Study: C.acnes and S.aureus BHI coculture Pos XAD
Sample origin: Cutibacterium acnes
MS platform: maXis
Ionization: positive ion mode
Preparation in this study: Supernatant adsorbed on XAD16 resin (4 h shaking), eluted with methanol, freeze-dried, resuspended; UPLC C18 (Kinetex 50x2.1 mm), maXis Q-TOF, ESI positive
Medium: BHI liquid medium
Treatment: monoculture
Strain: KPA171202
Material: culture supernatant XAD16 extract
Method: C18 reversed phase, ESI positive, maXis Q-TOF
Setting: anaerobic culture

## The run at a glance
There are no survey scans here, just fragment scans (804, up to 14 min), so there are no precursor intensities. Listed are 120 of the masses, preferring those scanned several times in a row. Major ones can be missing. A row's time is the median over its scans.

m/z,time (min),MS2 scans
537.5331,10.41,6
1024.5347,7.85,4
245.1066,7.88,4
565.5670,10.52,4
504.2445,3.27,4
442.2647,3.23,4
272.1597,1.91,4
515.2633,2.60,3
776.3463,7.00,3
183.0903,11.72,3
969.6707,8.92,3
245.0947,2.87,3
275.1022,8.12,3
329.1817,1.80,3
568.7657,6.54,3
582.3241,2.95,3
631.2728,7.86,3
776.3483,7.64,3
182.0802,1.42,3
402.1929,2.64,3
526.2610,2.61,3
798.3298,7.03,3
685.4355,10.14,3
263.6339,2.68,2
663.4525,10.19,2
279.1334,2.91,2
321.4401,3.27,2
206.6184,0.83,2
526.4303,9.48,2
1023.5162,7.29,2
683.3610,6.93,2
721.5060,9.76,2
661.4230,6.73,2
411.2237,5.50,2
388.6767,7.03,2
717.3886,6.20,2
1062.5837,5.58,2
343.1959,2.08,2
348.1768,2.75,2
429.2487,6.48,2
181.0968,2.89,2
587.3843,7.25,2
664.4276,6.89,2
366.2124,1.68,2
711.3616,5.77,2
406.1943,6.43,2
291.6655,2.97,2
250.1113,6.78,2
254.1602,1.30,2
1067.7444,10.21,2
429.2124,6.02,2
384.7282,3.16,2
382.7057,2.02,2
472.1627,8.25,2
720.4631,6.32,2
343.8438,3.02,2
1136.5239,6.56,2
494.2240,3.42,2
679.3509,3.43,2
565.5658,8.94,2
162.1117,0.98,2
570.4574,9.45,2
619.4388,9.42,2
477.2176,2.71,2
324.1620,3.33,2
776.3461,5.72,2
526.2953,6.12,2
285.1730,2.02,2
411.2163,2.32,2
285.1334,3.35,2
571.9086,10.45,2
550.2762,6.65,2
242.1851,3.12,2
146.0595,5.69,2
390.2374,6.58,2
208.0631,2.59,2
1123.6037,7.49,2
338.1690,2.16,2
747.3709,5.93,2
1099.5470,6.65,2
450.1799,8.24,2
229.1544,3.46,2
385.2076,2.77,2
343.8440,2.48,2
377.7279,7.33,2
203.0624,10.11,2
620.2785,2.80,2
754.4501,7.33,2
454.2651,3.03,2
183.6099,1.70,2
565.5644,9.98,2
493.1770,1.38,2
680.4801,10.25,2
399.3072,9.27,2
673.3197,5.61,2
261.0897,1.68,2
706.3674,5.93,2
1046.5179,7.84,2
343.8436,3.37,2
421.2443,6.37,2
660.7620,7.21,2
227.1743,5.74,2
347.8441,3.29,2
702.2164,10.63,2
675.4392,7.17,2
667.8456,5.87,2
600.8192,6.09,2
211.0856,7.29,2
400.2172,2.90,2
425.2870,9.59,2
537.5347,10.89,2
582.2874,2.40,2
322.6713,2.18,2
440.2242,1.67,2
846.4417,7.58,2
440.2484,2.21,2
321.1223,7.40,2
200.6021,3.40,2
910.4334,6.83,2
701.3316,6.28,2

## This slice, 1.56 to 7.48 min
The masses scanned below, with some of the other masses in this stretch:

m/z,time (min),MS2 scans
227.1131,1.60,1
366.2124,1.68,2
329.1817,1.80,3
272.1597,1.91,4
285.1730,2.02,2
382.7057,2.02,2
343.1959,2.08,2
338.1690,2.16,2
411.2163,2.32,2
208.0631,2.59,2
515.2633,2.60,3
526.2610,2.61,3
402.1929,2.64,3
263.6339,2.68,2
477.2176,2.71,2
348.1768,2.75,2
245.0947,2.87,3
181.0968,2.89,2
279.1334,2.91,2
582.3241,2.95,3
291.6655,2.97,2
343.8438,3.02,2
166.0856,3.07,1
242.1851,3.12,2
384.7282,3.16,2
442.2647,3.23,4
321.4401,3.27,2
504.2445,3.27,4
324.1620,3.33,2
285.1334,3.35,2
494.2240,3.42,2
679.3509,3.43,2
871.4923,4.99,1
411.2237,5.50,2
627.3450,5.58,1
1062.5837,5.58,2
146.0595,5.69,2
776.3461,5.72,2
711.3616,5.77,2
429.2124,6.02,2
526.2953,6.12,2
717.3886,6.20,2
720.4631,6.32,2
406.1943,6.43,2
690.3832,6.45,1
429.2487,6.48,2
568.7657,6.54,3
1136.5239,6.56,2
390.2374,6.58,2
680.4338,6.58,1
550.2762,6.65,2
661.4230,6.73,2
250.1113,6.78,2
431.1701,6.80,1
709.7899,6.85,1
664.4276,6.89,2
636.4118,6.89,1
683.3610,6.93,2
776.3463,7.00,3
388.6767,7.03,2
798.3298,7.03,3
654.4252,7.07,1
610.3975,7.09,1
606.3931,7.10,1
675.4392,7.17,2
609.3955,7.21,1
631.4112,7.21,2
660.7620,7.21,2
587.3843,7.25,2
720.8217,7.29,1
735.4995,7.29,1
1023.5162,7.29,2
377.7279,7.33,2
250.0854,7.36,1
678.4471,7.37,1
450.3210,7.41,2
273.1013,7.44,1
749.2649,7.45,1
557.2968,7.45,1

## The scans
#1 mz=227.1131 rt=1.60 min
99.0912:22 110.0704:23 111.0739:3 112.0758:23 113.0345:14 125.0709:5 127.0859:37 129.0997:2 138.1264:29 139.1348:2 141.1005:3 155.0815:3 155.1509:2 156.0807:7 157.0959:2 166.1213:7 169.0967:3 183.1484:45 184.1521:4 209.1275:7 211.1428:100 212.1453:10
Best ion formula, uncertain: C9H15N4O3+. This spectrum alone may not be enough to confirm it. Some main peaks are unassigned, so the spectrum may be mixed.

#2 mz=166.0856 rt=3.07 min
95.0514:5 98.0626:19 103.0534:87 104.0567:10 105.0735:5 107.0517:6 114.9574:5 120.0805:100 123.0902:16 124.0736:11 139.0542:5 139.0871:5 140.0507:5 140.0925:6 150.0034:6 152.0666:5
C9H12NO2+; most likely C9H11NO2 as [M+H]+. No structure assigned.
Assigned peaks:
  m/z 120.0805 C8H10N+ (CH2O2 lost)
  m/z 103.0534 C8H7+ (CH5NO2 lost)
Structure candidates for C9H11NO2 [M+H]+, most likely first:
  Phenylalanine, NC(Cc1ccccc1)C(=O)O 0.19
  something else 0.81

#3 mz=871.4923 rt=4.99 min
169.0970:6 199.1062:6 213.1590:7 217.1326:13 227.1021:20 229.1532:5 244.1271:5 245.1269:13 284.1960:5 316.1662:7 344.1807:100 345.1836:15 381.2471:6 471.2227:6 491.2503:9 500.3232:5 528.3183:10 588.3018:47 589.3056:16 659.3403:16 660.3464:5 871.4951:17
C43H67N8O11+; most likely C43H66N8O11 as [M+H]+. No structure assigned.
Assigned peaks:
  m/z 871.4951 C43H67N8O11+ precursor
  m/z 284.1960 C14H26N3O3+
  m/z 245.1269 C14H17N2O2+
  m/z 244.1271 C10H18N3O4+
  m/z 229.1532 C11H21N2O3+
  m/z 217.1326 C13H17N2O+
  m/z 213.1590 C11H21N2O2+
  m/z 199.1062 C9H15N2O3+
  m/z 169.0970 C8H13N2O2+

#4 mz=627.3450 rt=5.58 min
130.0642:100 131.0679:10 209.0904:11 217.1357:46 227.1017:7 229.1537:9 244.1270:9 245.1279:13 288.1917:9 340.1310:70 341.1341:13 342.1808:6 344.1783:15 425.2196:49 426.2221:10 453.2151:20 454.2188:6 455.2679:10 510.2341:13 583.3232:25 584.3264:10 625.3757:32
Small ions: 130.0642 C9H8N+. Commonly read as 130.0642 (indole methylene), though other structures fit.

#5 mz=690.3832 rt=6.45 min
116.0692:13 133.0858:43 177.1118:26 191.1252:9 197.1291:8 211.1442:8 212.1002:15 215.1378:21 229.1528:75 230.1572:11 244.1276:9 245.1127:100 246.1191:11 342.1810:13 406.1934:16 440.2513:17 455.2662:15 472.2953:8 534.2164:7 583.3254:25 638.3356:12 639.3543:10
Small ions: 133.0858 C6H13O3+, 116.0692 C5H10NO2+. Commonly read as 133.0858 (polyethylene glycol unit), though other structures fit.

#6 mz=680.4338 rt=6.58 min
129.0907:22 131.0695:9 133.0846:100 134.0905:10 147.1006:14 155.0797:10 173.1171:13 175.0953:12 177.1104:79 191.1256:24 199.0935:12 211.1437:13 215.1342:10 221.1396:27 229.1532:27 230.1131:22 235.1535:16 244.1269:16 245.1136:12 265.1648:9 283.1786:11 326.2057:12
Small ions: 173.1171 C9H17O3+, 129.0907 C7H13O2+.

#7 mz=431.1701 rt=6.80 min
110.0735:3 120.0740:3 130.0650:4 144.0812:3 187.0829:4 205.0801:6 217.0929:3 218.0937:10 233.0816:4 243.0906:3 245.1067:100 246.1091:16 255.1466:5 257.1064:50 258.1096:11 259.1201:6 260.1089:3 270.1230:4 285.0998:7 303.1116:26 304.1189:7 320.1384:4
C24H23N4O4+; most likely C24H22N4O4 as [M+H]+. No structure assigned.
Assigned peaks:
  m/z 320.1384 C19H18N3O2+
  m/z 303.1116 C19H15N2O2+
  m/z 285.0998 C19H13N2O+
  m/z 270.1230 C15H16N3O2+
  m/z 259.1201 C18H15N2+
  m/z 257.1064 C18H13N2+
  m/z 255.1466 C16H19N2O+
  m/z 245.1067 C17H13N2+
  m/z 218.0937 C13H14O3+•
  m/z 130.0650 C9H8N+

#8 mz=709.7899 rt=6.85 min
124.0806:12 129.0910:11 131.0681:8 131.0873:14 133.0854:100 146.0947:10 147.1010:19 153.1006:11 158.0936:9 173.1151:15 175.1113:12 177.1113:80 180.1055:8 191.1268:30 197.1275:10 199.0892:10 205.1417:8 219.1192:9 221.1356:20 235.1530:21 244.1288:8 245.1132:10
Small ions: 129.0910 C7H13O2+.

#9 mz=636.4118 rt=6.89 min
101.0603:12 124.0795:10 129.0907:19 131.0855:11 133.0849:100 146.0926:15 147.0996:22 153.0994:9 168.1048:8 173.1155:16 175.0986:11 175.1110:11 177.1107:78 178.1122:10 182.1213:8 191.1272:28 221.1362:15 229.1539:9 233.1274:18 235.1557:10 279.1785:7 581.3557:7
Small ions: 131.0855 C10H11+, 101.0603 C5H9O2+.

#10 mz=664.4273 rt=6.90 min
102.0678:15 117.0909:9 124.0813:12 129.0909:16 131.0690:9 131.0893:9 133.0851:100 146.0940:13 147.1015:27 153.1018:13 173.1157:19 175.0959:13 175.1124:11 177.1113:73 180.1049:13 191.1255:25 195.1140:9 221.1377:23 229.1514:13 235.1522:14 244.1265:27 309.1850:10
Small ions: 147.1015 C7H15O3+, 129.0909 C7H13O2+, 117.0909 C6H13O2+.

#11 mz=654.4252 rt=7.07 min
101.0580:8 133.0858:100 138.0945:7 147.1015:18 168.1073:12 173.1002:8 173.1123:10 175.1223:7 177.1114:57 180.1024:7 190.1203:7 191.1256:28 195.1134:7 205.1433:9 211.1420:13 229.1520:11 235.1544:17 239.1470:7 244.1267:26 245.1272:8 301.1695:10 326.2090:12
Small ions: 147.1015 C7H15O3+, 133.0858 C6H13O3+. Commonly read as 133.0858 (polyethylene glycol unit), though other structures fit.

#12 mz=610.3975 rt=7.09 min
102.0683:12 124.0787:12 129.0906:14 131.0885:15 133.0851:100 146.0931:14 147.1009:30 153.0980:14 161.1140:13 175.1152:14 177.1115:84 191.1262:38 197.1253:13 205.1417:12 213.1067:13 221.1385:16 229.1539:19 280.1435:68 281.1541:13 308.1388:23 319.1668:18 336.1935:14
Unassigned.

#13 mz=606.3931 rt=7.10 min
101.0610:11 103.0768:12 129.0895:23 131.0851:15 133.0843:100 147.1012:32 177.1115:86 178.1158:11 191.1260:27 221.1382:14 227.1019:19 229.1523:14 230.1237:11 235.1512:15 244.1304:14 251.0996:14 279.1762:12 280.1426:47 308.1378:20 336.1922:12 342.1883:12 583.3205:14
Small ions: 147.1012 C7H15O3+, 131.0851 C10H11+.

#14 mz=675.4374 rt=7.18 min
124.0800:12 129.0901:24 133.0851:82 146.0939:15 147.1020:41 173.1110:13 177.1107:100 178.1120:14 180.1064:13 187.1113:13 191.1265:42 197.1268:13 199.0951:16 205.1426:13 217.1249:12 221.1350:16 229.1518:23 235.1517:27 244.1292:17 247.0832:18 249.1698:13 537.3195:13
No annotation.

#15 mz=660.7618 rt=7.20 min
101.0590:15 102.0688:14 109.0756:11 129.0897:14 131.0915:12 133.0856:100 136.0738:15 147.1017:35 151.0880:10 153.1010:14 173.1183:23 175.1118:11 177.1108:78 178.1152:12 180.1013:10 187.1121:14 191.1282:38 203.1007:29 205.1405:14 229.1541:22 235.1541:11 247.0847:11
Small ions: 147.1017 C7H15O3+, 109.0756 C6H9N2+.

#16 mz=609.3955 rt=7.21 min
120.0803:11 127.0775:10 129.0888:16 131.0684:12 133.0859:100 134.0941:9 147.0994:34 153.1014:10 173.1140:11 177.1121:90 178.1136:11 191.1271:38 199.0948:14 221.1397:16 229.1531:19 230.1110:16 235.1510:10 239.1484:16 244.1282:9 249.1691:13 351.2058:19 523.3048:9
Small ions: 133.0859 C6H13O3+, 120.0803 C8H10N+. Commonly read as 133.0859 (polyethylene glycol unit), though other structures fit.

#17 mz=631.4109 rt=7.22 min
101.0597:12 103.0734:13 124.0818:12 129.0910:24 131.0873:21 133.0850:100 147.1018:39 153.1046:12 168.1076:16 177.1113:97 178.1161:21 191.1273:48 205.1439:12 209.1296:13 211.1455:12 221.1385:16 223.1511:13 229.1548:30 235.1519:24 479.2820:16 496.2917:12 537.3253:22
Small ions: 147.1018 C7H15O3+, 129.0910 C7H13O2+, 101.0597 C5H9O2+.

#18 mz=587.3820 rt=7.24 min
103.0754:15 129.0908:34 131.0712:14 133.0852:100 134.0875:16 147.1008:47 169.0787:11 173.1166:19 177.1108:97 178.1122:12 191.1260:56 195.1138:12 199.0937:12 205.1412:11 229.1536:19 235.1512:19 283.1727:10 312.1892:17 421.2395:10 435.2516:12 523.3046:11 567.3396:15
Small ions: 129.0908 C7H13O2+, 103.0754 C5H11O2+.

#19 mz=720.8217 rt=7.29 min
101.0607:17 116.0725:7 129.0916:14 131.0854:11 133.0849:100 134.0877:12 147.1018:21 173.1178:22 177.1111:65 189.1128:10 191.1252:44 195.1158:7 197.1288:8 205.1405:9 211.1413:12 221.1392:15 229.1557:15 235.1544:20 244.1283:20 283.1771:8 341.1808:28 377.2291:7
Small ions: 147.1018 C7H15O3+, 131.0854 C10H11+.

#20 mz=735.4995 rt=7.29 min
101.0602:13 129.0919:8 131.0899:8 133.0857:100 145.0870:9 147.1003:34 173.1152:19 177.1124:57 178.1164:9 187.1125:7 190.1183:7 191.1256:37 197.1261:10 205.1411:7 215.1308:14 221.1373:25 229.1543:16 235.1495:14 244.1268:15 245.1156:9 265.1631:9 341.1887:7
Small ions: 133.0857 C6H13O3+, 101.0602 C5H9O2+. Commonly read as 133.0857 (polyethylene glycol unit), though other structures fit.

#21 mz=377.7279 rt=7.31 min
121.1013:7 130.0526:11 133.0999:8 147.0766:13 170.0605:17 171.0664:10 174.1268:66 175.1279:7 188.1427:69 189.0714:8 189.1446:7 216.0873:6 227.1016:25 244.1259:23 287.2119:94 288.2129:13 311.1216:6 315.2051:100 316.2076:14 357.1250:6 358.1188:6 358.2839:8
Small ions: 174.1268 C12H16N+, 133.0999 C10H13+, 121.1013 C9H13+.

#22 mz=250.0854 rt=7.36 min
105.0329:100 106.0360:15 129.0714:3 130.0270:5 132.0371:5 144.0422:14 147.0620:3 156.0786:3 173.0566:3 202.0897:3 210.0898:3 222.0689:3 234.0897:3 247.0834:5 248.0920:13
Best ion formula, uncertain: C16H12NO2+. This scan alone may not settle the call.
Assigned peaks:
  m/z 105.0329 C7H5O+

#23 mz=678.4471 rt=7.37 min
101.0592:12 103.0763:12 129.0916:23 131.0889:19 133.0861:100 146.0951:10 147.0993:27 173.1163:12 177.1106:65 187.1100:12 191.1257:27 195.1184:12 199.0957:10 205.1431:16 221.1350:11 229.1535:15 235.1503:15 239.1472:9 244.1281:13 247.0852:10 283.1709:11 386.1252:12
Small ions: 146.0951 C10H12N+, 133.0861 C6H13O3+. Commonly read as 133.0861 (polyethylene glycol unit), though other structures fit.

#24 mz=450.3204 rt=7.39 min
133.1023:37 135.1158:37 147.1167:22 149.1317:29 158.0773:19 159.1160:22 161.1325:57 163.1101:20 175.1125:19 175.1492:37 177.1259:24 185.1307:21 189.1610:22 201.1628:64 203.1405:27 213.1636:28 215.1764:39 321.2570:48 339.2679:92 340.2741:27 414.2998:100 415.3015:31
[M+H]+ of C26H43NO5; probably Glycohyodeoxycholic acid, CC(CCC(=O)NCC(=O)O)C1CCC2C3CC(O)C4CC(O)CCC4(C)C3CCC12C or a near isomer. Class: Steroids and steroid derivatives.
Assigned peaks:
  m/z 414.2998 C26H40NO3+ (2 H2O lost)
  m/z 339.2679 C24H35O+
  m/z 321.2570 C24H33+
  m/z 213.1636 C16H21+
  m/z 201.1628 C15H21+
  m/z 185.1307 C14H17+
  m/z 177.1259 C12H17O+
  m/z 163.1101 C11H15O+
  m/z 161.1325 C12H17+
  m/z 159.1160 C12H15+
  m/z 149.1317 C11H17+
  m/z 147.1167 C11H15+
  m/z 135.1158 C10H15+

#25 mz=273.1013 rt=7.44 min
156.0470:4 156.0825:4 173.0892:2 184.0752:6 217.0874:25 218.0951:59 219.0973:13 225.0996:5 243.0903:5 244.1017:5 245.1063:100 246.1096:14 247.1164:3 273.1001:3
C18H13N2O+; most likely C18H12N2O as [M+H]+. No structure assigned.
Assigned peaks:
  m/z 273.1001 C18H13N2O+ precursor
  m/z 245.1063 C17H13N2+ (CO lost)
  m/z 243.0903 C17H11N2+ (CH2O lost)
  m/z 218.0951 C16H12N+ (C2HNO lost)
  m/z 217.0874 C16H11N+•
  m/z 184.0752 C12H10NO+ (C6H3N lost)

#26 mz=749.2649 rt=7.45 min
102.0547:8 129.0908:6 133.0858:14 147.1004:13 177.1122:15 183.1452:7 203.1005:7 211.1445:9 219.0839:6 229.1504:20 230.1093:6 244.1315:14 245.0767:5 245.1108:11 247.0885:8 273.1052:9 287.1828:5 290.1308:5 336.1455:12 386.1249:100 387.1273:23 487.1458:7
Best ion formula, uncertain: C48H34N6NaO2+. Another ion of the same compound would help confirm this.
Assigned peaks:
  m/z 273.1052 C10H14N6NaO2+
  m/z 247.0885 C8H12N6NaO2+
  m/z 245.1108 C9H14N6NaO+
  m/z 245.0767 C10H9N6O2+
  m/z 244.1315 C15H18NO2+
  m/z 219.0839 C8H12N4NaO2+
  m/z 203.1005 C7H12N6Na+
  m/z 129.0908 C7H13O2+
  m/z 102.0547 C4H8NO2+

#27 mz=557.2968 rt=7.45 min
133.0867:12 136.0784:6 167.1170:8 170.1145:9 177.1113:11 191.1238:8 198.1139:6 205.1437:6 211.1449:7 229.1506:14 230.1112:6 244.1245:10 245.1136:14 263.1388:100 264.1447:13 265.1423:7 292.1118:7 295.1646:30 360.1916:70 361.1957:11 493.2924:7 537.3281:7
C29H41N4O7+; most likely C29H40N4O7 as [M+H]+. No structure assigned. Class: Polypeptides.
Assigned peaks:
  m/z 295.1646 C15H23N2O4+
  m/z 263.1388 C14H19N2O3+
  m/z 245.1136 C10H17N2O5+
  m/z 244.1245 C19H16+•
  m/z 230.1112 C9H16N3O4+
  m/z 167.1170 C9H15N2O+

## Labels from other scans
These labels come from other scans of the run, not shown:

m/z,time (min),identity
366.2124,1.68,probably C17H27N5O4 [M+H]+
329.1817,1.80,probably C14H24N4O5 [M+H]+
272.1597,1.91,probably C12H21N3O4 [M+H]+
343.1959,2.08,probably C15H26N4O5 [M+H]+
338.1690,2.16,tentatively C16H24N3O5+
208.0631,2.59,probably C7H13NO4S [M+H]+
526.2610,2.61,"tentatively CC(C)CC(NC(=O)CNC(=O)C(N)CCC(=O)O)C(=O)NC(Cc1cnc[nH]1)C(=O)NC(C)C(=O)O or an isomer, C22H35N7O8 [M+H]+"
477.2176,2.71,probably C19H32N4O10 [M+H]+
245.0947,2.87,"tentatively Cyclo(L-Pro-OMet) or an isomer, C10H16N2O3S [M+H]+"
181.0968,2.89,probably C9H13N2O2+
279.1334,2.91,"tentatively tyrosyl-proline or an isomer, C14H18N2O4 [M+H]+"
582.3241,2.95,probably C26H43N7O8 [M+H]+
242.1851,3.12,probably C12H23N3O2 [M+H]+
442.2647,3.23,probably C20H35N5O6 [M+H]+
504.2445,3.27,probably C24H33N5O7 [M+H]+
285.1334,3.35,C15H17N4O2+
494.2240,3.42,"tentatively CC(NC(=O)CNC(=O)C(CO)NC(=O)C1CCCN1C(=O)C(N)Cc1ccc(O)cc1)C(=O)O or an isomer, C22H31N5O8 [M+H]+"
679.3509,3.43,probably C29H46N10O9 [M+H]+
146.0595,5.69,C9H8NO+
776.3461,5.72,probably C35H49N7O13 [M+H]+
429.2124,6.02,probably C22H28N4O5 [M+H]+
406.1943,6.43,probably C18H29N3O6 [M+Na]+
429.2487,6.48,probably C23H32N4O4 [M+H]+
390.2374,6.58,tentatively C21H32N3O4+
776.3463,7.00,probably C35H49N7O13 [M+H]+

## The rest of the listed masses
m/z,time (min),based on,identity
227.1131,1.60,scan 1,tentatively C9H15N4O3+ (the spectrum may be mixed)
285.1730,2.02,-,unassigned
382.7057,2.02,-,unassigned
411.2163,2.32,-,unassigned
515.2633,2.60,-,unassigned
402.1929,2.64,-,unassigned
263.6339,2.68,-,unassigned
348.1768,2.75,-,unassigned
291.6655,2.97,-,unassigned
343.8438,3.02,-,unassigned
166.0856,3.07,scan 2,probably C9H11NO2 [M+H]+
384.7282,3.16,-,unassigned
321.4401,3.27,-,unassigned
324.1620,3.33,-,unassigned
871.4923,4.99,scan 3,probably C43H66N8O11 [M+H]+
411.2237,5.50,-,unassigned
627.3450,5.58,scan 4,unassigned
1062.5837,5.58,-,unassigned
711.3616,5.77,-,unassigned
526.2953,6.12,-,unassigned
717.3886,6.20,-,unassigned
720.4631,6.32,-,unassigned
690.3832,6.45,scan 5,unassigned
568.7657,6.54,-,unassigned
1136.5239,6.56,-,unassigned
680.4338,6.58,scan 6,unassigned
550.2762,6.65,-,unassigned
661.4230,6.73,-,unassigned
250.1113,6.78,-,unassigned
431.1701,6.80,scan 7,probably C24H22N4O4 [M+H]+
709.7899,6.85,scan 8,unassigned
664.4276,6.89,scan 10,unassigned
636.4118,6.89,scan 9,unassigned
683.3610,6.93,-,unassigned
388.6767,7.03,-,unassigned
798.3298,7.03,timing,probably [M+Na]+ of the molecule that gives 776.3463 (C35H49N7O13)
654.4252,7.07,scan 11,unassigned
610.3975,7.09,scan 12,unassigned
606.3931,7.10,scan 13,unassigned
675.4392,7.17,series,"probably an ethoxylated polymer, one of a series with steps of C2H4O"
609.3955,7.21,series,"probably an ethoxylated polymer, one of a series with steps of C2H4O"
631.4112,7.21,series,"probably an ethoxylated polymer, one of a series with steps of C2H4O"
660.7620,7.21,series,"probably an ethoxylated polymer, one of a series with steps of C2H4O"
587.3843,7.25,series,"probably an ethoxylated polymer, one of a series with steps of C2H4O"
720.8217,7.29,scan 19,unassigned
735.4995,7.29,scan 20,unassigned
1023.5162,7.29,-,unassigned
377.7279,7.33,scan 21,unassigned
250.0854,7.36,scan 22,tentatively C16H12NO2+
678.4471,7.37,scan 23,unassigned
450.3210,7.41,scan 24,"likely Glycohyodeoxycholic acid or an isomer, C26H43NO5 [M+H]+"
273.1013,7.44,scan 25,probably C18H12N2O [M+H]+
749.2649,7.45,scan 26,tentatively C48H34N6NaO2+
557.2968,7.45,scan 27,probably C29H40N4O7 [M+H]+

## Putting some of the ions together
- At 7.00 min, 2 masses probably come from one molecule, C35H49N7O13: 776.3463 [M+H]+ and 798.3298 [M+Na]+.